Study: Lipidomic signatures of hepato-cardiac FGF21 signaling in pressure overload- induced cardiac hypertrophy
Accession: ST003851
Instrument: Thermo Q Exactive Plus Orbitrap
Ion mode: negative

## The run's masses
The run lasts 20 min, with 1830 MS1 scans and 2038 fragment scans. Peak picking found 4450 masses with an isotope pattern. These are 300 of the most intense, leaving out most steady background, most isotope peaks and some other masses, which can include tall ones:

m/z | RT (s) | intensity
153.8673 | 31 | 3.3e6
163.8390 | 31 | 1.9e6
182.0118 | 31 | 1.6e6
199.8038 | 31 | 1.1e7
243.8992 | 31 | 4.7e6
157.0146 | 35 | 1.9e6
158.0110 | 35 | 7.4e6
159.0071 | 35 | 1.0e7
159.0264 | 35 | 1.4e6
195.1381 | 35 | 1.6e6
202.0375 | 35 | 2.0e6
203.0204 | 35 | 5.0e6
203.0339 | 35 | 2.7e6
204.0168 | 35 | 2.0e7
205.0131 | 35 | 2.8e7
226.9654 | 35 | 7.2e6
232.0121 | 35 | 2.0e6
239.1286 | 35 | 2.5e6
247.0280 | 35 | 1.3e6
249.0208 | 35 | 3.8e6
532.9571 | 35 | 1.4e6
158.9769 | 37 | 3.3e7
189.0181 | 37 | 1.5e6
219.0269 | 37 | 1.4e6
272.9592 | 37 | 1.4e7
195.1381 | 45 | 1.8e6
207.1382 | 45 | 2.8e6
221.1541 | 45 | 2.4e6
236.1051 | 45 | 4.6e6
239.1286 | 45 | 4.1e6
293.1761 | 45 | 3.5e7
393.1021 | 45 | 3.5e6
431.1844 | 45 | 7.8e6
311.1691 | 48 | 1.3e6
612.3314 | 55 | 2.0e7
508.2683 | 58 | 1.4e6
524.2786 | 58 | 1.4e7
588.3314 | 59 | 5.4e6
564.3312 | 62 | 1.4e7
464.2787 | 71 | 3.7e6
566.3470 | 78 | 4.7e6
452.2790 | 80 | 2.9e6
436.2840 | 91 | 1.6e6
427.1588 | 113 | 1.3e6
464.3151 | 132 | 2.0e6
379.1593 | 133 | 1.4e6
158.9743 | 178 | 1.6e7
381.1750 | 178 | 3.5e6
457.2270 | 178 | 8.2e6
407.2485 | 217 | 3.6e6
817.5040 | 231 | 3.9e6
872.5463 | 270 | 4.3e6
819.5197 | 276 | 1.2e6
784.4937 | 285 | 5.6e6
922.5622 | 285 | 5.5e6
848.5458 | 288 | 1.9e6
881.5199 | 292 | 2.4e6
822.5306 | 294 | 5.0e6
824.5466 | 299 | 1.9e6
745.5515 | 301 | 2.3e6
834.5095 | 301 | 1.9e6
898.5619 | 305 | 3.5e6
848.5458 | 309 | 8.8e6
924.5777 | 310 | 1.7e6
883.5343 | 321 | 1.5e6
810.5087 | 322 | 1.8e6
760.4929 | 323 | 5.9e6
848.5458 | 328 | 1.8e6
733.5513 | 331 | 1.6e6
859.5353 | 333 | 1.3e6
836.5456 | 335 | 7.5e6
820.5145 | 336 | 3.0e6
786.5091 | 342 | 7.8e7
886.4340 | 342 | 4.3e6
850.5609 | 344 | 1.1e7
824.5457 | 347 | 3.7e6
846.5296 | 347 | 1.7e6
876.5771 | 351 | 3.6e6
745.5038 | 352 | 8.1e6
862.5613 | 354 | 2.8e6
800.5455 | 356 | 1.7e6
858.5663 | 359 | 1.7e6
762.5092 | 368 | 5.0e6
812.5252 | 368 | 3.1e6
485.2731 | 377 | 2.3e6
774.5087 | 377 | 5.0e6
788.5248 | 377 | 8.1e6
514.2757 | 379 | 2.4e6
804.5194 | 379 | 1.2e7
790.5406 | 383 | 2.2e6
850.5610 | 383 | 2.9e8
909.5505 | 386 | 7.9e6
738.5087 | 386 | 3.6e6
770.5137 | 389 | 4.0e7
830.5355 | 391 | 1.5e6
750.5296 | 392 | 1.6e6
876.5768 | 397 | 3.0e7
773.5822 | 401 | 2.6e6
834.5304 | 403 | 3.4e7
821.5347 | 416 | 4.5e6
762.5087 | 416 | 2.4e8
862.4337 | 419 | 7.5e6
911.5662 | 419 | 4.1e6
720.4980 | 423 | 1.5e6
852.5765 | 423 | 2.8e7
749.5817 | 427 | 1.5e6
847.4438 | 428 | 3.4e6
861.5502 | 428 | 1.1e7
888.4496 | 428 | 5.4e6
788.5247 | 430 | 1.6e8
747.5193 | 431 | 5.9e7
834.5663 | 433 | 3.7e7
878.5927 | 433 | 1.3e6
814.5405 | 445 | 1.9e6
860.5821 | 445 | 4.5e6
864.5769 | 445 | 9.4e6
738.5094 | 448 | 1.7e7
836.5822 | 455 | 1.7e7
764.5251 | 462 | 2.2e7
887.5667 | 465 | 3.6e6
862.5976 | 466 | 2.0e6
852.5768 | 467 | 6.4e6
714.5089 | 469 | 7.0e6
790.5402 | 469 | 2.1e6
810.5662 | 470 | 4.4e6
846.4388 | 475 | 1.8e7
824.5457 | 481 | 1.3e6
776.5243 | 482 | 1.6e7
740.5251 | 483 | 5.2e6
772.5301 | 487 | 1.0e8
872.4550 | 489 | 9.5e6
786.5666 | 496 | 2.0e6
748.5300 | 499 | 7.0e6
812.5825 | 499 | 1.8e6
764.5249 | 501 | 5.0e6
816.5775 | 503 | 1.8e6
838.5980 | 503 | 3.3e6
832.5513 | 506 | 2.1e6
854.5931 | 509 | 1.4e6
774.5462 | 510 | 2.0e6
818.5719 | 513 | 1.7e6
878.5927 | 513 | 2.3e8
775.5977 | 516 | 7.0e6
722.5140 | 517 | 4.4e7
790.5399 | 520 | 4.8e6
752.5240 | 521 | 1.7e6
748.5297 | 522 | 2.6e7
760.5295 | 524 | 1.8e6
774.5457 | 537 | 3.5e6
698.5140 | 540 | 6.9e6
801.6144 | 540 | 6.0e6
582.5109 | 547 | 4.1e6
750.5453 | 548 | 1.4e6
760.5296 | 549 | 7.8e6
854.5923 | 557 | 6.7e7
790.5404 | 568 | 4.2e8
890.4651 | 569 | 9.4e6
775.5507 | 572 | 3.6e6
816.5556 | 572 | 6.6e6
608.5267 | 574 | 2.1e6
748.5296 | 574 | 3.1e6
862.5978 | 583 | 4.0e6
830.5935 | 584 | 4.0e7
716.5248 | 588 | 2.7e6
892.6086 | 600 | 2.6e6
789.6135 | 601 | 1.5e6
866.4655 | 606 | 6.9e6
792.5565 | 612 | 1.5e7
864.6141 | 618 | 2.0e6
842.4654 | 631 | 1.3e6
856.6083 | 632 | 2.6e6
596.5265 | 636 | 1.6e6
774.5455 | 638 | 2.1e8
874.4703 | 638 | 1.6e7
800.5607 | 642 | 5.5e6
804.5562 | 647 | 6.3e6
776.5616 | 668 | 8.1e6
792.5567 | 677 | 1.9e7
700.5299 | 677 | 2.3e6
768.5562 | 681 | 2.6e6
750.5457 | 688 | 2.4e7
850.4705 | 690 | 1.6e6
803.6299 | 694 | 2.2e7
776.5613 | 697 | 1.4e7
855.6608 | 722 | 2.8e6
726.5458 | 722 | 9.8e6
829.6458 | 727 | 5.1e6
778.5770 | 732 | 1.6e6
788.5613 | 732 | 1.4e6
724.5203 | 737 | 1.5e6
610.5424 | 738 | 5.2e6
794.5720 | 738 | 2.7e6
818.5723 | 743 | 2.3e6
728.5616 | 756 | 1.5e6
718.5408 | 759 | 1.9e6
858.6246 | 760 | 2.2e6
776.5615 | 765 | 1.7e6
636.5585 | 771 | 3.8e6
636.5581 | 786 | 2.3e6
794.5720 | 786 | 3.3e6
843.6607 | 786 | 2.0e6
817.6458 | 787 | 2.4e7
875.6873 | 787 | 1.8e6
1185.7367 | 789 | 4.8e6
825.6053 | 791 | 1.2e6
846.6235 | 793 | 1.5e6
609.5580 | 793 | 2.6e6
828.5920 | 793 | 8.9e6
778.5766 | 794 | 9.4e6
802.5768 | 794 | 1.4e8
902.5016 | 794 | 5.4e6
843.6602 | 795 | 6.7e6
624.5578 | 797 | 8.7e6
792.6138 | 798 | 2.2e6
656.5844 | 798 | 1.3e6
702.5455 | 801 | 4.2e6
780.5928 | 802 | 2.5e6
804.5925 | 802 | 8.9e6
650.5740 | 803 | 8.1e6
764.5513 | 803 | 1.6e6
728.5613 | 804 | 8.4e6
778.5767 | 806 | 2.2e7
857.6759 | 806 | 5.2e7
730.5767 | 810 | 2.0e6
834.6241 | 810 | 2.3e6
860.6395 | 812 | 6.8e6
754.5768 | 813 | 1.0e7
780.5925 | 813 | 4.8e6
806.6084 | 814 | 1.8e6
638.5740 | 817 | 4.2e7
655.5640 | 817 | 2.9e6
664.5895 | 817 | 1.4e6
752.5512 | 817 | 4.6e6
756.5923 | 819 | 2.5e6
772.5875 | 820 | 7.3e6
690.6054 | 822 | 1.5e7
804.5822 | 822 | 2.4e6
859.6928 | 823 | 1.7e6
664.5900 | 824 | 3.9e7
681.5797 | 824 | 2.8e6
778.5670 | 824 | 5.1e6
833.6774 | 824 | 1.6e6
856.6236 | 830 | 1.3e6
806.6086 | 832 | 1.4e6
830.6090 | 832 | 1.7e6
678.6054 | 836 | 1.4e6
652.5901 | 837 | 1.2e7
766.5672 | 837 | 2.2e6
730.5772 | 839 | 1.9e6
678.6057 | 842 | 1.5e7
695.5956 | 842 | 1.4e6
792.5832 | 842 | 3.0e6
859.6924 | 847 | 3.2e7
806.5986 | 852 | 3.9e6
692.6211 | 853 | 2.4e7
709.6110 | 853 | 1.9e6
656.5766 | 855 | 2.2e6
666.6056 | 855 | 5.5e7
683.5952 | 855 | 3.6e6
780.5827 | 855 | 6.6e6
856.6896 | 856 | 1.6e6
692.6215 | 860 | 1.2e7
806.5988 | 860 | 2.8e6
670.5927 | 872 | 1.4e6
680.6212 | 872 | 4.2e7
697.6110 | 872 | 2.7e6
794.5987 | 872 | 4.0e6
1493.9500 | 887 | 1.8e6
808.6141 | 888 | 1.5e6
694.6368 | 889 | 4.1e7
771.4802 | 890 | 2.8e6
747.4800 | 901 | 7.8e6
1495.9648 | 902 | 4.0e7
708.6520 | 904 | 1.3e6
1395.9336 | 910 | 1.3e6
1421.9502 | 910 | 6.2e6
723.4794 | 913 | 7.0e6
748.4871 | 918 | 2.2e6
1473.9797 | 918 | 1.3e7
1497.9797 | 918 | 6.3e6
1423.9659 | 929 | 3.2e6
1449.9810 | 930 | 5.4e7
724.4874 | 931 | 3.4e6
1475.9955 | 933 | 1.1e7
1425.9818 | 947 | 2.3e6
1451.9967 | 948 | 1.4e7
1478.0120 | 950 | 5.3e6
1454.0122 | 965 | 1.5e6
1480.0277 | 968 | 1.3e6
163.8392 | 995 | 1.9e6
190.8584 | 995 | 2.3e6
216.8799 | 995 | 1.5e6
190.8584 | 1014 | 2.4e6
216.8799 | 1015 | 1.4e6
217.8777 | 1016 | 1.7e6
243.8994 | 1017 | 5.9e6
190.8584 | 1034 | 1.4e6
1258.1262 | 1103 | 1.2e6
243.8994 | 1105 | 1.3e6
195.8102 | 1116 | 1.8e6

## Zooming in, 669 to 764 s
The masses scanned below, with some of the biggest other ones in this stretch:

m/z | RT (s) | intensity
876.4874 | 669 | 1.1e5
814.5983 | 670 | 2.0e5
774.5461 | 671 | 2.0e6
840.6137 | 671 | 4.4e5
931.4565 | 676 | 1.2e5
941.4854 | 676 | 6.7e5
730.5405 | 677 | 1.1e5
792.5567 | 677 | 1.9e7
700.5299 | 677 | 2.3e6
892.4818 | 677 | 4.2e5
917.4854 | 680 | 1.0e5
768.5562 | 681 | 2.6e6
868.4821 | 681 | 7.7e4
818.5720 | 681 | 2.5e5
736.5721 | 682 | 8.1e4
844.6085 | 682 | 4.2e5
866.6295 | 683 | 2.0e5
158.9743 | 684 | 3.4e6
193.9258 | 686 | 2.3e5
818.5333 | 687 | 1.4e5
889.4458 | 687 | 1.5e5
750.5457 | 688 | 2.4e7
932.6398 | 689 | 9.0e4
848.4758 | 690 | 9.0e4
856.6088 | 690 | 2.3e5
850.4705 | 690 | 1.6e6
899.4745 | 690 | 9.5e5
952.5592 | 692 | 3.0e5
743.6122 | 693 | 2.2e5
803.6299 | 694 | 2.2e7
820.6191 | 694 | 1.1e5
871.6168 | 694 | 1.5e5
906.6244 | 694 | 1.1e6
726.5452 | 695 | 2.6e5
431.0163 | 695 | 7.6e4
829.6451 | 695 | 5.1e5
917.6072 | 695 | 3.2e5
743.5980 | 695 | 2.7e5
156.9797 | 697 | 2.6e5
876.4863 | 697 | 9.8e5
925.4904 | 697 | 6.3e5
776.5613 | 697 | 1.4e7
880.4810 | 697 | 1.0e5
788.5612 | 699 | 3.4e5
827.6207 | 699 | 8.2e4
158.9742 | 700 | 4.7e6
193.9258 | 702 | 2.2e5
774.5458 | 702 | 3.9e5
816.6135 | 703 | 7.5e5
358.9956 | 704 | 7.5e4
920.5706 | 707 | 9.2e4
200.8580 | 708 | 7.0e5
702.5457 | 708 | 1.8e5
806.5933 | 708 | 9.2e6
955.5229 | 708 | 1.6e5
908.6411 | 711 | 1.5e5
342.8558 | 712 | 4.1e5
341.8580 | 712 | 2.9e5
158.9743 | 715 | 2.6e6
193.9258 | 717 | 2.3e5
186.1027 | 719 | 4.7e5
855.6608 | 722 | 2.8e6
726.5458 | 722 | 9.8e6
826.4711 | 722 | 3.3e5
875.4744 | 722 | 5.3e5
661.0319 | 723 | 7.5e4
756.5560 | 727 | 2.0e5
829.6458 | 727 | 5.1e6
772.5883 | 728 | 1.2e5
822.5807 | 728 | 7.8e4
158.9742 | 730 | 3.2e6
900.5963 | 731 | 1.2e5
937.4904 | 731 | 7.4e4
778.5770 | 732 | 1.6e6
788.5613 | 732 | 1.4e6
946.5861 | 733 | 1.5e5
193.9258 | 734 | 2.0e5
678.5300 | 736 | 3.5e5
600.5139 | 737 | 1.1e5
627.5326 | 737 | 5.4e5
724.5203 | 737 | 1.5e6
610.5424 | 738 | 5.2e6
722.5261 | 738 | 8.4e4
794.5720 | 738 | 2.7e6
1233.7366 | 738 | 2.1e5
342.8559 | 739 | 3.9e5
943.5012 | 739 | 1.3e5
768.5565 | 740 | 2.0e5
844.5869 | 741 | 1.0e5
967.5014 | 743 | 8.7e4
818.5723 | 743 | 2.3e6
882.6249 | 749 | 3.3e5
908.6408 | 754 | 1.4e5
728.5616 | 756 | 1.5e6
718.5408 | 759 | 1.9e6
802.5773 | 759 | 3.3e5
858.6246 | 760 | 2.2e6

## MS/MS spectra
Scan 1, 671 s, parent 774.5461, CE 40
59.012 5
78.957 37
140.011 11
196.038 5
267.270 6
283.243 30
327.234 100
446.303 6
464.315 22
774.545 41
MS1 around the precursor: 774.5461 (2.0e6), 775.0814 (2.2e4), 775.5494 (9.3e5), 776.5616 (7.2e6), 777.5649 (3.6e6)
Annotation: Tentatively the lipid PE O-40:7 (C45H78NO7P, [M-H]-). Confidence 0.58.
Fragment ions: 774.545 C45H77NO7P- (precursor); 464.315 C23H47NO6P-; 446.303 C23H45NO5P-; 283.243 C21H31-; 267.270 C18H35O-; 196.038 C5H11NO5P-; 140.011 C2H7NO4P-

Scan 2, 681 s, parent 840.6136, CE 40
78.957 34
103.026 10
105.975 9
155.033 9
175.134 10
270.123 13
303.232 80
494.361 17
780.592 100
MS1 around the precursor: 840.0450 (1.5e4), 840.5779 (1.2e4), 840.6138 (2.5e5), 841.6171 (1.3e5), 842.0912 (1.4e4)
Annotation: Likely formula C46H86NO7P ([M+HCOO]-, ion C47H87NO9P-). Confidence 0.94. Class: Glycerophospholipids.
Fragment ions: 780.592 C45H83NO7P-; 494.361 C25H53NO6P-; 303.232 C20H31O2-; 175.134 C9H19O3-

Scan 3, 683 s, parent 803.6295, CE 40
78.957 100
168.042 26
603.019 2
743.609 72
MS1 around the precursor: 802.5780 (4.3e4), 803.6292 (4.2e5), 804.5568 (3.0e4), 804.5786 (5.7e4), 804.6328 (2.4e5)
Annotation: SM 38:1;O2, C43H87N2O6P, [M+HCOO]-; sphingomyelin by its class-specific fragments. Sum composition; the individual chains are not resolved.
Fragment ions: 168.042 C4H11NO4P-

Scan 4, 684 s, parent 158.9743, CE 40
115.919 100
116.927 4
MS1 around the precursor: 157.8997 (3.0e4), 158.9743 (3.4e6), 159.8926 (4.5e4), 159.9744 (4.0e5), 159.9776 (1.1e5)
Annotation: Reads as inorganic or metal-containing ion. Confidence 0.80.

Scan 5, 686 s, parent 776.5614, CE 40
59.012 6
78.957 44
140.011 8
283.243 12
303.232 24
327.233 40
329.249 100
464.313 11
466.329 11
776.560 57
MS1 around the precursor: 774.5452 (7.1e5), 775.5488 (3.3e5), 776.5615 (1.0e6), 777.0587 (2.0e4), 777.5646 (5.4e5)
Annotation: Likely formula C45H80NO7P ([M-H]-, ion C45H79NO7P-). Confidence 0.97. Class: Glycerophospholipids.
Fragment ions: 776.560 C45H79NO7P- (precursor); 466.329 C23H49NO6P-; 464.313 C23H47NO6P-; 329.249 C22H33O2-; 327.233 C22H31O2-; 303.232 C20H31O2-; 283.243 C21H31-; 140.011 C2H7NO4P-

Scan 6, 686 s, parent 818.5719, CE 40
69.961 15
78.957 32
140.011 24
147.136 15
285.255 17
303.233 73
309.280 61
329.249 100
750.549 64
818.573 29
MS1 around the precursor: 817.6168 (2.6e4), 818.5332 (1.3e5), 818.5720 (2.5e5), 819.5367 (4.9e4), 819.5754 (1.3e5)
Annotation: PE 20:1_22:5, C47H82NO8P, [M-H]-; phosphatidylethanolamine by its class-specific fragments.
Fragment ions: 818.573 C47H81NO8P- (precursor); 329.249 C22H33O2-; 309.280 C20H37O2-; 303.233 C20H31O2-; 140.011 C2H7NO4P-

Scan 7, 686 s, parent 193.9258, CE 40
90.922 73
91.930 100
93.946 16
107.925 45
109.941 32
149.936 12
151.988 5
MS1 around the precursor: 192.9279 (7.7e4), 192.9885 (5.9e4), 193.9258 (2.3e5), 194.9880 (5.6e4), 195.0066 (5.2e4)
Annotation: Reads as inorganic or metal-containing ion. Confidence 0.80.

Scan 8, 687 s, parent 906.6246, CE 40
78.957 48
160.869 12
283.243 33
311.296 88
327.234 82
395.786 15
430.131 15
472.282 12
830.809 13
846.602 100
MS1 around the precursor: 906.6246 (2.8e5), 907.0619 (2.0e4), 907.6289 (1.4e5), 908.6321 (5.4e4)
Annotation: phosphatidylcholine; PC 20:0_22:6; C50H88NO8P; [M+HCOO]-. Chain lengths come from the fragments; sn-positions and double-bond positions are open.
Fragment ions: 846.602 C49H85NO8P-; 472.282 C24H43NO6P-; 283.243 C21H31-

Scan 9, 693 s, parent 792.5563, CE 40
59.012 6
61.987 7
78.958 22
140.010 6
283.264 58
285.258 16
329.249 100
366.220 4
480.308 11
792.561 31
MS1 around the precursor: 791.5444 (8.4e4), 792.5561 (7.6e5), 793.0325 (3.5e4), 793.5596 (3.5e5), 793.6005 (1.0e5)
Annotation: Lipid: PE 18:0_22:5 (C45H80NO8P, [M-H]-).
Fragment ions: 792.561 C45H79NO8P- (precursor); 480.308 C23H47NO7P-; 366.220 C20H33NO3P-; 329.249 C22H33O2-; 285.258 C21H33-; 283.264 C18H35O2-

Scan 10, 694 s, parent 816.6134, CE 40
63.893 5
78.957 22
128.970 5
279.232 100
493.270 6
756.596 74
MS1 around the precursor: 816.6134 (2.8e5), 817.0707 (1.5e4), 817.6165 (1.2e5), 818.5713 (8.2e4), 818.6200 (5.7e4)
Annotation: Likely formula C44H86NO7P ([M+HCOO]-, ion C45H87NO9P-). Confidence 0.88. Class: Glycerophospholipids.
Fragment ions: 279.232 C18H31O2-

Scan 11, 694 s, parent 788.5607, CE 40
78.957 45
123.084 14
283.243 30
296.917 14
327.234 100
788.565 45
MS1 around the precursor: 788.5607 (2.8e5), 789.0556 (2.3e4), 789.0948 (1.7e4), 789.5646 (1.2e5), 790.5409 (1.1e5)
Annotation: Best ion formula, uncertain: C46H79NO7P-.

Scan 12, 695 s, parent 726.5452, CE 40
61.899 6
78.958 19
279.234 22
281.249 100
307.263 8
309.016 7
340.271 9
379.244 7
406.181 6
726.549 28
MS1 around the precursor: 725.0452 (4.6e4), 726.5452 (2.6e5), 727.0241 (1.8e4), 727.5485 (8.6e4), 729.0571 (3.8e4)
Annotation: Lipid PE O-36:3 (C41H78NO7P, [M-H]-); chains and positions are not fixed. Confidence 0.95.
Fragment ions: 726.549 C41H77NO7P- (precursor); 307.263 C20H35O2-; 281.249 C18H33O2-

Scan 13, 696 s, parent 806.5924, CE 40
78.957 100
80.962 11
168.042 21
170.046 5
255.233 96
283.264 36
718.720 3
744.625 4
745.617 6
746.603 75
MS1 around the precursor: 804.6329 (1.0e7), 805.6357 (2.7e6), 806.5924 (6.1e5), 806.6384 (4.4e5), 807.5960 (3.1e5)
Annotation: Best ion formula, uncertain: C43H85NO10P-.

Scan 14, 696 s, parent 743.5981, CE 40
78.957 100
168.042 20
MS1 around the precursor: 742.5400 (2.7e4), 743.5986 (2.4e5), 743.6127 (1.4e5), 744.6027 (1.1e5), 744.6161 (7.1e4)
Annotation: Best ion formula, uncertain: C43H84O7P-. Some main peaks are unassigned, so the spectrum may be mixed.

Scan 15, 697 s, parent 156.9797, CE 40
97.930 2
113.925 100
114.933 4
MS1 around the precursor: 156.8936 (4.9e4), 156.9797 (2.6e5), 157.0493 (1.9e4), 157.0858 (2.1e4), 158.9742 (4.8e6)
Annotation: Reads as inorganic or metal-containing ion. A better scan would help confirm this. Confidence 0.72.

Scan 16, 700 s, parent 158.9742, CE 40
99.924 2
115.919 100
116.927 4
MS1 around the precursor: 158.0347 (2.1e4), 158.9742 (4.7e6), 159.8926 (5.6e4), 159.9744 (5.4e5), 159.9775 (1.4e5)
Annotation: Reads as inorganic or metal-containing ion. Confidence 0.80.

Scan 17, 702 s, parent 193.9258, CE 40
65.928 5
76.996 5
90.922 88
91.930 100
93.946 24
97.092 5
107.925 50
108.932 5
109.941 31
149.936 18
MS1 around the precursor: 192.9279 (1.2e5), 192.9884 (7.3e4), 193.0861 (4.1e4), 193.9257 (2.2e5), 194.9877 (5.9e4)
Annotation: Reads as inorganic or metal-containing ion. Confidence 0.80.

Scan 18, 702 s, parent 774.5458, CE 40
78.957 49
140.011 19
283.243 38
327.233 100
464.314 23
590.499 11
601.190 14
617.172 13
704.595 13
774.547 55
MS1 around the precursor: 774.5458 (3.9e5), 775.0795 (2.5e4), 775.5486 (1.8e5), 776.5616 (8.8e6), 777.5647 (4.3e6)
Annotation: Tentatively the lipid PE O-40:7 (C45H78NO7P, [M-H]-). Confidence 0.55.
Fragment ions: 774.547 C45H77NO7P- (precursor); 464.314 C23H47NO6P-; 327.233 C22H31O2-; 283.243 C21H31-; 140.011 C2H7NO4P-

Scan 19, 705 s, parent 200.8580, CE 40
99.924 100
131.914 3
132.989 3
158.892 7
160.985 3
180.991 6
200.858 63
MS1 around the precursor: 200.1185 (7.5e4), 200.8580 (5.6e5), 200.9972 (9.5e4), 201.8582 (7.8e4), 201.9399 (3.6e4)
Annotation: Reads as inorganic or metal-containing ion. Confidence 0.80.

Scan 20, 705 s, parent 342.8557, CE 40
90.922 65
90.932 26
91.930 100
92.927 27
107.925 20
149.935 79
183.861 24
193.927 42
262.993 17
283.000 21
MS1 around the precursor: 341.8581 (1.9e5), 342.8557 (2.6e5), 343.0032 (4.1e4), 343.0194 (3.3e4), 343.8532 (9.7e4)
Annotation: Reads as inorganic or metal-containing ion. Confidence 0.80.

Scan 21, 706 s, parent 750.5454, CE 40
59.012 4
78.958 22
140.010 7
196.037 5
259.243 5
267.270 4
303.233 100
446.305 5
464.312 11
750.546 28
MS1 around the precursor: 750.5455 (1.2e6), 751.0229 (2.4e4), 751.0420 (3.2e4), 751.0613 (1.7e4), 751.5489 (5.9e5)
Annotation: Likely formula C43H78NO7P ([M-H]-, ion C43H77NO7P-). Confidence 1.00. Class: Glycerophospholipids.
Fragment ions: 750.546 C43H77NO7P- (precursor); 303.233 C20H31O2-; 259.243 C19H31-; 196.037 C5H11NO5P-

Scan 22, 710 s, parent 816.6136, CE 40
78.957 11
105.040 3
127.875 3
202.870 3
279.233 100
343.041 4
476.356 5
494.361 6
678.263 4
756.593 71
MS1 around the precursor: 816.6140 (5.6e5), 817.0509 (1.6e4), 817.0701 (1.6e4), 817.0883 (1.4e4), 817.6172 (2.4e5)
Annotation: Likely formula C44H86NO7P ([M+HCOO]-, ion C45H87NO9P-). Confidence 0.96. Class: Glycerophospholipids.
Fragment ions: 494.361 C25H53NO6P-; 279.233 C18H31O2-

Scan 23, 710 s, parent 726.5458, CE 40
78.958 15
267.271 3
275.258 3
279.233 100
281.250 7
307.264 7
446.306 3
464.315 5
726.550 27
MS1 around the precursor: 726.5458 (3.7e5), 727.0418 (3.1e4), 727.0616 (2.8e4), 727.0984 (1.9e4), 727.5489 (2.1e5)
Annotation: Likely formula C41H78NO7P ([M-H]-, ion C41H77NO7P-). Confidence 0.98. Class: Glycerophospholipids.
Fragment ions: 726.550 C41H77NO7P- (precursor); 464.315 C23H47NO6P-; 307.264 C20H35O2-; 279.233 C18H31O2-

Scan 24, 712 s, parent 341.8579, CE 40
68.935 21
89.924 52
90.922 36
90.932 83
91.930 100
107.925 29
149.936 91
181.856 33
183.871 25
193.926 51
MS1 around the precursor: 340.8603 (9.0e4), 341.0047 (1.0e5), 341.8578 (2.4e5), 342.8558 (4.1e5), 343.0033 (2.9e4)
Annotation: Reads as inorganic or metal-containing ion. Confidence 0.80.

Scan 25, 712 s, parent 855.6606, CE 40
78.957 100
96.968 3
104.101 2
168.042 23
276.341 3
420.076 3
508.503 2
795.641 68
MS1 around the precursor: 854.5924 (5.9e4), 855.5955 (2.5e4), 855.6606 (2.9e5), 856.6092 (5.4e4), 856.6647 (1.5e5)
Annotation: Level 3: SM 42:3;O2 | C47H91N2O6P | [M+HCOO]-.
Fragment ions: 168.042 C4H11NO4P-

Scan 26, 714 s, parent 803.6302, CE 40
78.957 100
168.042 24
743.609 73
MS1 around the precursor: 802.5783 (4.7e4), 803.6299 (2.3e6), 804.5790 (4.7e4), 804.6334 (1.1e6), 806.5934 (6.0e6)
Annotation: sphingomyelin; SM 38:1;O2; C43H87N2O6P; [M+HCOO]-. Sum composition; the individual chains are not resolved.
Fragment ions: 168.042 C4H11NO4P-

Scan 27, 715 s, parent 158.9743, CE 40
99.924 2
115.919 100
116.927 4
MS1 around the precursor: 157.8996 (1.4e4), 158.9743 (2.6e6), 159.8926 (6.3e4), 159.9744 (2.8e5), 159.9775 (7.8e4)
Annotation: Reads as inorganic or metal-containing ion. Confidence 0.80.

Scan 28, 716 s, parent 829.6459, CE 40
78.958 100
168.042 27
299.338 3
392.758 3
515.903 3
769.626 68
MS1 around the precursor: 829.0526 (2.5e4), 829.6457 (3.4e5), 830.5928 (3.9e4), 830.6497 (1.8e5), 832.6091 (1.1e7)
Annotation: Lipid: SM 40:2;O2 (C45H89N2O6P, [M+HCOO]-).
Fragment ions: 168.042 C4H11NO4P-

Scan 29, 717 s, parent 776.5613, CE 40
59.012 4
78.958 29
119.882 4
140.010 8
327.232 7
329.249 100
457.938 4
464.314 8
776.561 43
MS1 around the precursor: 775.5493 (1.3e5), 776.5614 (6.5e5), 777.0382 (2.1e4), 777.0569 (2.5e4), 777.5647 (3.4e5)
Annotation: Likely formula C45H80NO7P ([M-H]-, ion C45H79NO7P-). Confidence 0.97. Class: Glycerophospholipids.
Fragment ions: 776.561 C45H79NO7P- (precursor); 464.314 C23H47NO6P-; 329.249 C22H33O2-; 327.232 C22H31O2-

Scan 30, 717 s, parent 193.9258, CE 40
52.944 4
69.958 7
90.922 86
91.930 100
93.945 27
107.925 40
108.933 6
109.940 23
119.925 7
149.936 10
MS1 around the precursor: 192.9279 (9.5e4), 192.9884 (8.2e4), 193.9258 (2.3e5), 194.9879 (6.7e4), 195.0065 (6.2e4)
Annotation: Reads as inorganic or metal-containing ion. Confidence 0.80.

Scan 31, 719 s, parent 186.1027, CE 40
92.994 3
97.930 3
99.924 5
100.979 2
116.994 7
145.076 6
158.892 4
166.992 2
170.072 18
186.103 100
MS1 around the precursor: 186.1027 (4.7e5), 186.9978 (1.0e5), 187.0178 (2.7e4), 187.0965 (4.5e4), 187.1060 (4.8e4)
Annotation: Unassigned.

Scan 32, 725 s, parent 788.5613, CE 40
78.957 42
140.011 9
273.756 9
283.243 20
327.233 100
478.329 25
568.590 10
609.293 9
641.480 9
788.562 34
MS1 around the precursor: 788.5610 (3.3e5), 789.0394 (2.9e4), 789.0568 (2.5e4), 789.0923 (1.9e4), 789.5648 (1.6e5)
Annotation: Likely formula C46H80NO7P ([M-H]-, ion C46H79NO7P-). Confidence 0.93. Class: Glycerophospholipids.
Fragment ions: 788.562 C46H79NO7P- (precursor); 478.329 C24H49NO6P-; 327.233 C22H31O2-; 283.243 C21H31-; 140.011 C2H7NO4P-

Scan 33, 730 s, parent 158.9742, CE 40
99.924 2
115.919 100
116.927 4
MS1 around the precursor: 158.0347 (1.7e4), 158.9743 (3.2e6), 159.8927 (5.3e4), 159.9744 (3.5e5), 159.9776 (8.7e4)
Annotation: Reads as inorganic or metal-containing ion. Confidence 0.80.

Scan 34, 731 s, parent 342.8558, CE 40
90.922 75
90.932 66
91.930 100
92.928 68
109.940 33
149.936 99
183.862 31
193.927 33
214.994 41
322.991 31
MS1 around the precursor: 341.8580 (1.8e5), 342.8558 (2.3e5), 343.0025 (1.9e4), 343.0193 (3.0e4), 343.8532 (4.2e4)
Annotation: Reads as inorganic or metal-containing ion. Confidence 0.80.

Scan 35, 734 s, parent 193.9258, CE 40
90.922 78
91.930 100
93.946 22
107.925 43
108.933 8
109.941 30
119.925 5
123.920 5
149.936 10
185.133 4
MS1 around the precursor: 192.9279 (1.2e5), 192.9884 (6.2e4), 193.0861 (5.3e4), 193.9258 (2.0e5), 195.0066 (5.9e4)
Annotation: Reads as inorganic or metal-containing ion. Confidence 0.80.

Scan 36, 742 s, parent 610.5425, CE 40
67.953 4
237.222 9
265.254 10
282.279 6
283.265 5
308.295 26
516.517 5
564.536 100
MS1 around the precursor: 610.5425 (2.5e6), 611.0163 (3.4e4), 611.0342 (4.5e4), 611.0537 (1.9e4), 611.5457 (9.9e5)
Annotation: Ion formula C37H72NO5-; adduct and structure open. Confidence 1.00. Class: Sphingolipids.
Fragment ions: 564.536 C36H70NO3-; 308.295 C20H38NO-; 282.279 C18H36NO-; 237.222 C16H29O-

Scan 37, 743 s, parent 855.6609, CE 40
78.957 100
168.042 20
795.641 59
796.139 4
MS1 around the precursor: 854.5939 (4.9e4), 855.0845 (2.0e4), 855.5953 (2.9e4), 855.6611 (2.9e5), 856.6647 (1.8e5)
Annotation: Ion formula C48H92N2O8P-; adduct and structure open. Some main peaks are unassigned, so the spectrum may be mixed.

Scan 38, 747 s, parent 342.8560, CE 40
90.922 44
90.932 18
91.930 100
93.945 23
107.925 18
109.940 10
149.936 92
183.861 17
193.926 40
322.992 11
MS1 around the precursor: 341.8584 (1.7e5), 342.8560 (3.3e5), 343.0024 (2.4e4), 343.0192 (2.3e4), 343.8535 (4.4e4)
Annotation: Reads as inorganic or metal-containing ion. Confidence 0.80.

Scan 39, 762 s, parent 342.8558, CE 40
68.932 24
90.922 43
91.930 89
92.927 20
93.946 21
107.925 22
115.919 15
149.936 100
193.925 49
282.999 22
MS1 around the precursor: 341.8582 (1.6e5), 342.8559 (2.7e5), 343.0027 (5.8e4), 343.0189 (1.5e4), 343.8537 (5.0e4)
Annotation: Reads as inorganic or metal-containing ion. Confidence 0.80.

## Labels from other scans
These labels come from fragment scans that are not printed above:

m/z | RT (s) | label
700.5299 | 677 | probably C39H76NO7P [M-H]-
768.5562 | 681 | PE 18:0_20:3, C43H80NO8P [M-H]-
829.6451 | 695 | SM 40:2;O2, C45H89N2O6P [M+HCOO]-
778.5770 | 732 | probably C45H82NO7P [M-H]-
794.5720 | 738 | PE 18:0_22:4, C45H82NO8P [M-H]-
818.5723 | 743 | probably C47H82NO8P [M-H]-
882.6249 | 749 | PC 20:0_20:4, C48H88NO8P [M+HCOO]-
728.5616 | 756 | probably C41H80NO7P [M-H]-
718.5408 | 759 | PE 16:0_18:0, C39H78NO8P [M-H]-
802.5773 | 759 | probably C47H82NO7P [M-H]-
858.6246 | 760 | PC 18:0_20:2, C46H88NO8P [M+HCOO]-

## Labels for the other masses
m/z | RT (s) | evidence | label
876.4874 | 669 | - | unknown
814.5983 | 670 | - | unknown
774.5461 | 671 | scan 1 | tentatively PE O-40:7, C45H78NO7P [M-H]-
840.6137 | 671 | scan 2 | probably C46H86NO7P [M+HCOO]-
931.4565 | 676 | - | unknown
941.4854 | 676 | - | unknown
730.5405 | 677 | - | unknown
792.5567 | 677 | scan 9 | PE 18:0_22:5, C45H80NO8P [M-H]-
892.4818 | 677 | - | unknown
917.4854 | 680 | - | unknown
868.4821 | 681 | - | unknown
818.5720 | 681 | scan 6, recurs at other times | PE 20:1_22:5, C47H82NO8P [M-H]- (perhaps background, or a peak's tail)
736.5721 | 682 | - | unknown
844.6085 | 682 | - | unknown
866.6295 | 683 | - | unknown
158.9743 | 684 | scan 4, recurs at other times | probably an inorganic or metal-containing ion (perhaps background, or a peak's tail)
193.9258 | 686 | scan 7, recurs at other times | probably an inorganic or metal-containing ion (perhaps background, or a peak's tail)
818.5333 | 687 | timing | probably [M-H+HCOONa]- of the molecule that gives 750.5457 (C43H78NO7P)
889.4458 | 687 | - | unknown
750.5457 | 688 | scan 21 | probably C43H78NO7P [M-H]-
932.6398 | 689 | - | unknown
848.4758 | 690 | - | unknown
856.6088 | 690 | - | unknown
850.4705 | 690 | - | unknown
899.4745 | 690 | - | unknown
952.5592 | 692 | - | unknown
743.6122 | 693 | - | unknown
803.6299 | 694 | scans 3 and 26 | SM 38:1;O2, C43H87N2O6P [M+HCOO]-
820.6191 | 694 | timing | probably [M+NO3]- of the molecule that gives 803.6299 (SM 38:1;O2)
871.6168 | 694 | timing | probably [M+HCOO+HCOONa]- of the molecule that gives 803.6299 (SM 38:1;O2)
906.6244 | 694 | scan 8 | PC 20:0_22:6, C50H88NO8P [M+HCOO]-
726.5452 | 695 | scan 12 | PE O-36:3, C41H78NO7P [M-H]-
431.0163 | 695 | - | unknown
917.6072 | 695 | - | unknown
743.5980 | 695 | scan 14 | tentatively C43H84O7P- (the spectrum may be mixed)
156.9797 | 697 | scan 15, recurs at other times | probably an inorganic or metal-containing ion (perhaps background, or a peak's tail)
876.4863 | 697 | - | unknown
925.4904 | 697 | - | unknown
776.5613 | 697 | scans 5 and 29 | probably C45H80NO7P [M-H]-
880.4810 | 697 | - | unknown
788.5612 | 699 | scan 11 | tentatively C46H79NO7P-
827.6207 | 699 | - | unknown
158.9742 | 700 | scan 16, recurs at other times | probably an inorganic or metal-containing ion (perhaps background, or a peak's tail)
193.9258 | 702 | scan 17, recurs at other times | probably an inorganic or metal-containing ion (perhaps background, or a peak's tail)
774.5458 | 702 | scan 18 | tentatively PE O-40:7, C45H78NO7P [M-H]-
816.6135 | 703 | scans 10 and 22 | probably C44H86NO7P [M+HCOO]-
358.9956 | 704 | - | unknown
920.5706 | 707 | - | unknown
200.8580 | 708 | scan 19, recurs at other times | probably an inorganic or metal-containing ion (perhaps background, or a peak's tail)
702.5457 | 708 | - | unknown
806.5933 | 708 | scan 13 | tentatively C43H85NO10P-
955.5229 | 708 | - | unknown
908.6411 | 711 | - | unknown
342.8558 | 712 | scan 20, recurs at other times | probably an inorganic or metal-containing ion (perhaps background, or a peak's tail)
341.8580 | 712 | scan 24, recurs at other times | probably an inorganic or metal-containing ion (perhaps background, or a peak's tail)
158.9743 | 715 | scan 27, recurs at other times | probably an inorganic or metal-containing ion (perhaps background, or a peak's tail)
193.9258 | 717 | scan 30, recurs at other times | probably an inorganic or metal-containing ion (perhaps background, or a peak's tail)
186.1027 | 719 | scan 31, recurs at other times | unknown (perhaps background, or a peak's tail)
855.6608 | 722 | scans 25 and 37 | SM 42:3;O2, C47H91N2O6P [M+HCOO]-
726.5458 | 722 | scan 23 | probably C41H78NO7P [M-H]-
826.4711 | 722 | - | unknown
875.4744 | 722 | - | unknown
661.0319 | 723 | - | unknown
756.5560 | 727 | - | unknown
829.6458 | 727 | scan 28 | SM 40:2;O2, C45H89N2O6P [M+HCOO]-
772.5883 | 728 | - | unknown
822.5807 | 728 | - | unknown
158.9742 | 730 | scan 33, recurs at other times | probably an inorganic or metal-containing ion (perhaps background, or a peak's tail)
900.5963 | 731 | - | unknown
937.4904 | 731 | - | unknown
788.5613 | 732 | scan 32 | probably C46H80NO7P [M-H]-
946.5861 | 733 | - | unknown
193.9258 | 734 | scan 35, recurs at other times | probably an inorganic or metal-containing ion (perhaps background, or a peak's tail)
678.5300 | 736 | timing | probably [M+HCOO+HCOONa]- of the molecule that gives 610.5424 (C36H71NO3)
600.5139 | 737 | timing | probably [M+Cl]- of the molecule that gives 610.5424 (C36H71NO3)
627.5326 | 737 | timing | probably [M+NO3]- of the molecule that gives 610.5424 (C36H71NO3)
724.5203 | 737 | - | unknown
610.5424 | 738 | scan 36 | C37H72NO5-, which with 600.5139, 627.5326 and 678.5300 fits [M+HCOO]- of C36H71NO3
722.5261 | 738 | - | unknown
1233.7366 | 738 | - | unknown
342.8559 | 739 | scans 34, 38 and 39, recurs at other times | probably an inorganic or metal-containing ion (perhaps background, or a peak's tail)
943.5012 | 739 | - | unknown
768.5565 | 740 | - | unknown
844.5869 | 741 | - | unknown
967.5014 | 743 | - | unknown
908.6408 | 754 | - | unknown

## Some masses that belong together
- At 688 s, 2 masses probably come from one molecule, C43H78NO7P: 750.5457 [M-H]- and 818.5333 [M-H+HCOONa]-.
- At 694 s, 3 masses probably come from one molecule, SM 38:1;O2 (C43H87N2O6P): 803.6299 [M+HCOO]-, 820.6191 [M+NO3]- and 871.6168 [M+HCOO+HCOONa]-.
- At 738 s, 4 masses probably come from one molecule, C36H71NO3: 610.5424 [M+HCOO]-, 600.5139 [M+Cl]-, 627.5326 [M+NO3]- and 678.5300 [M+HCOO+HCOONa]-.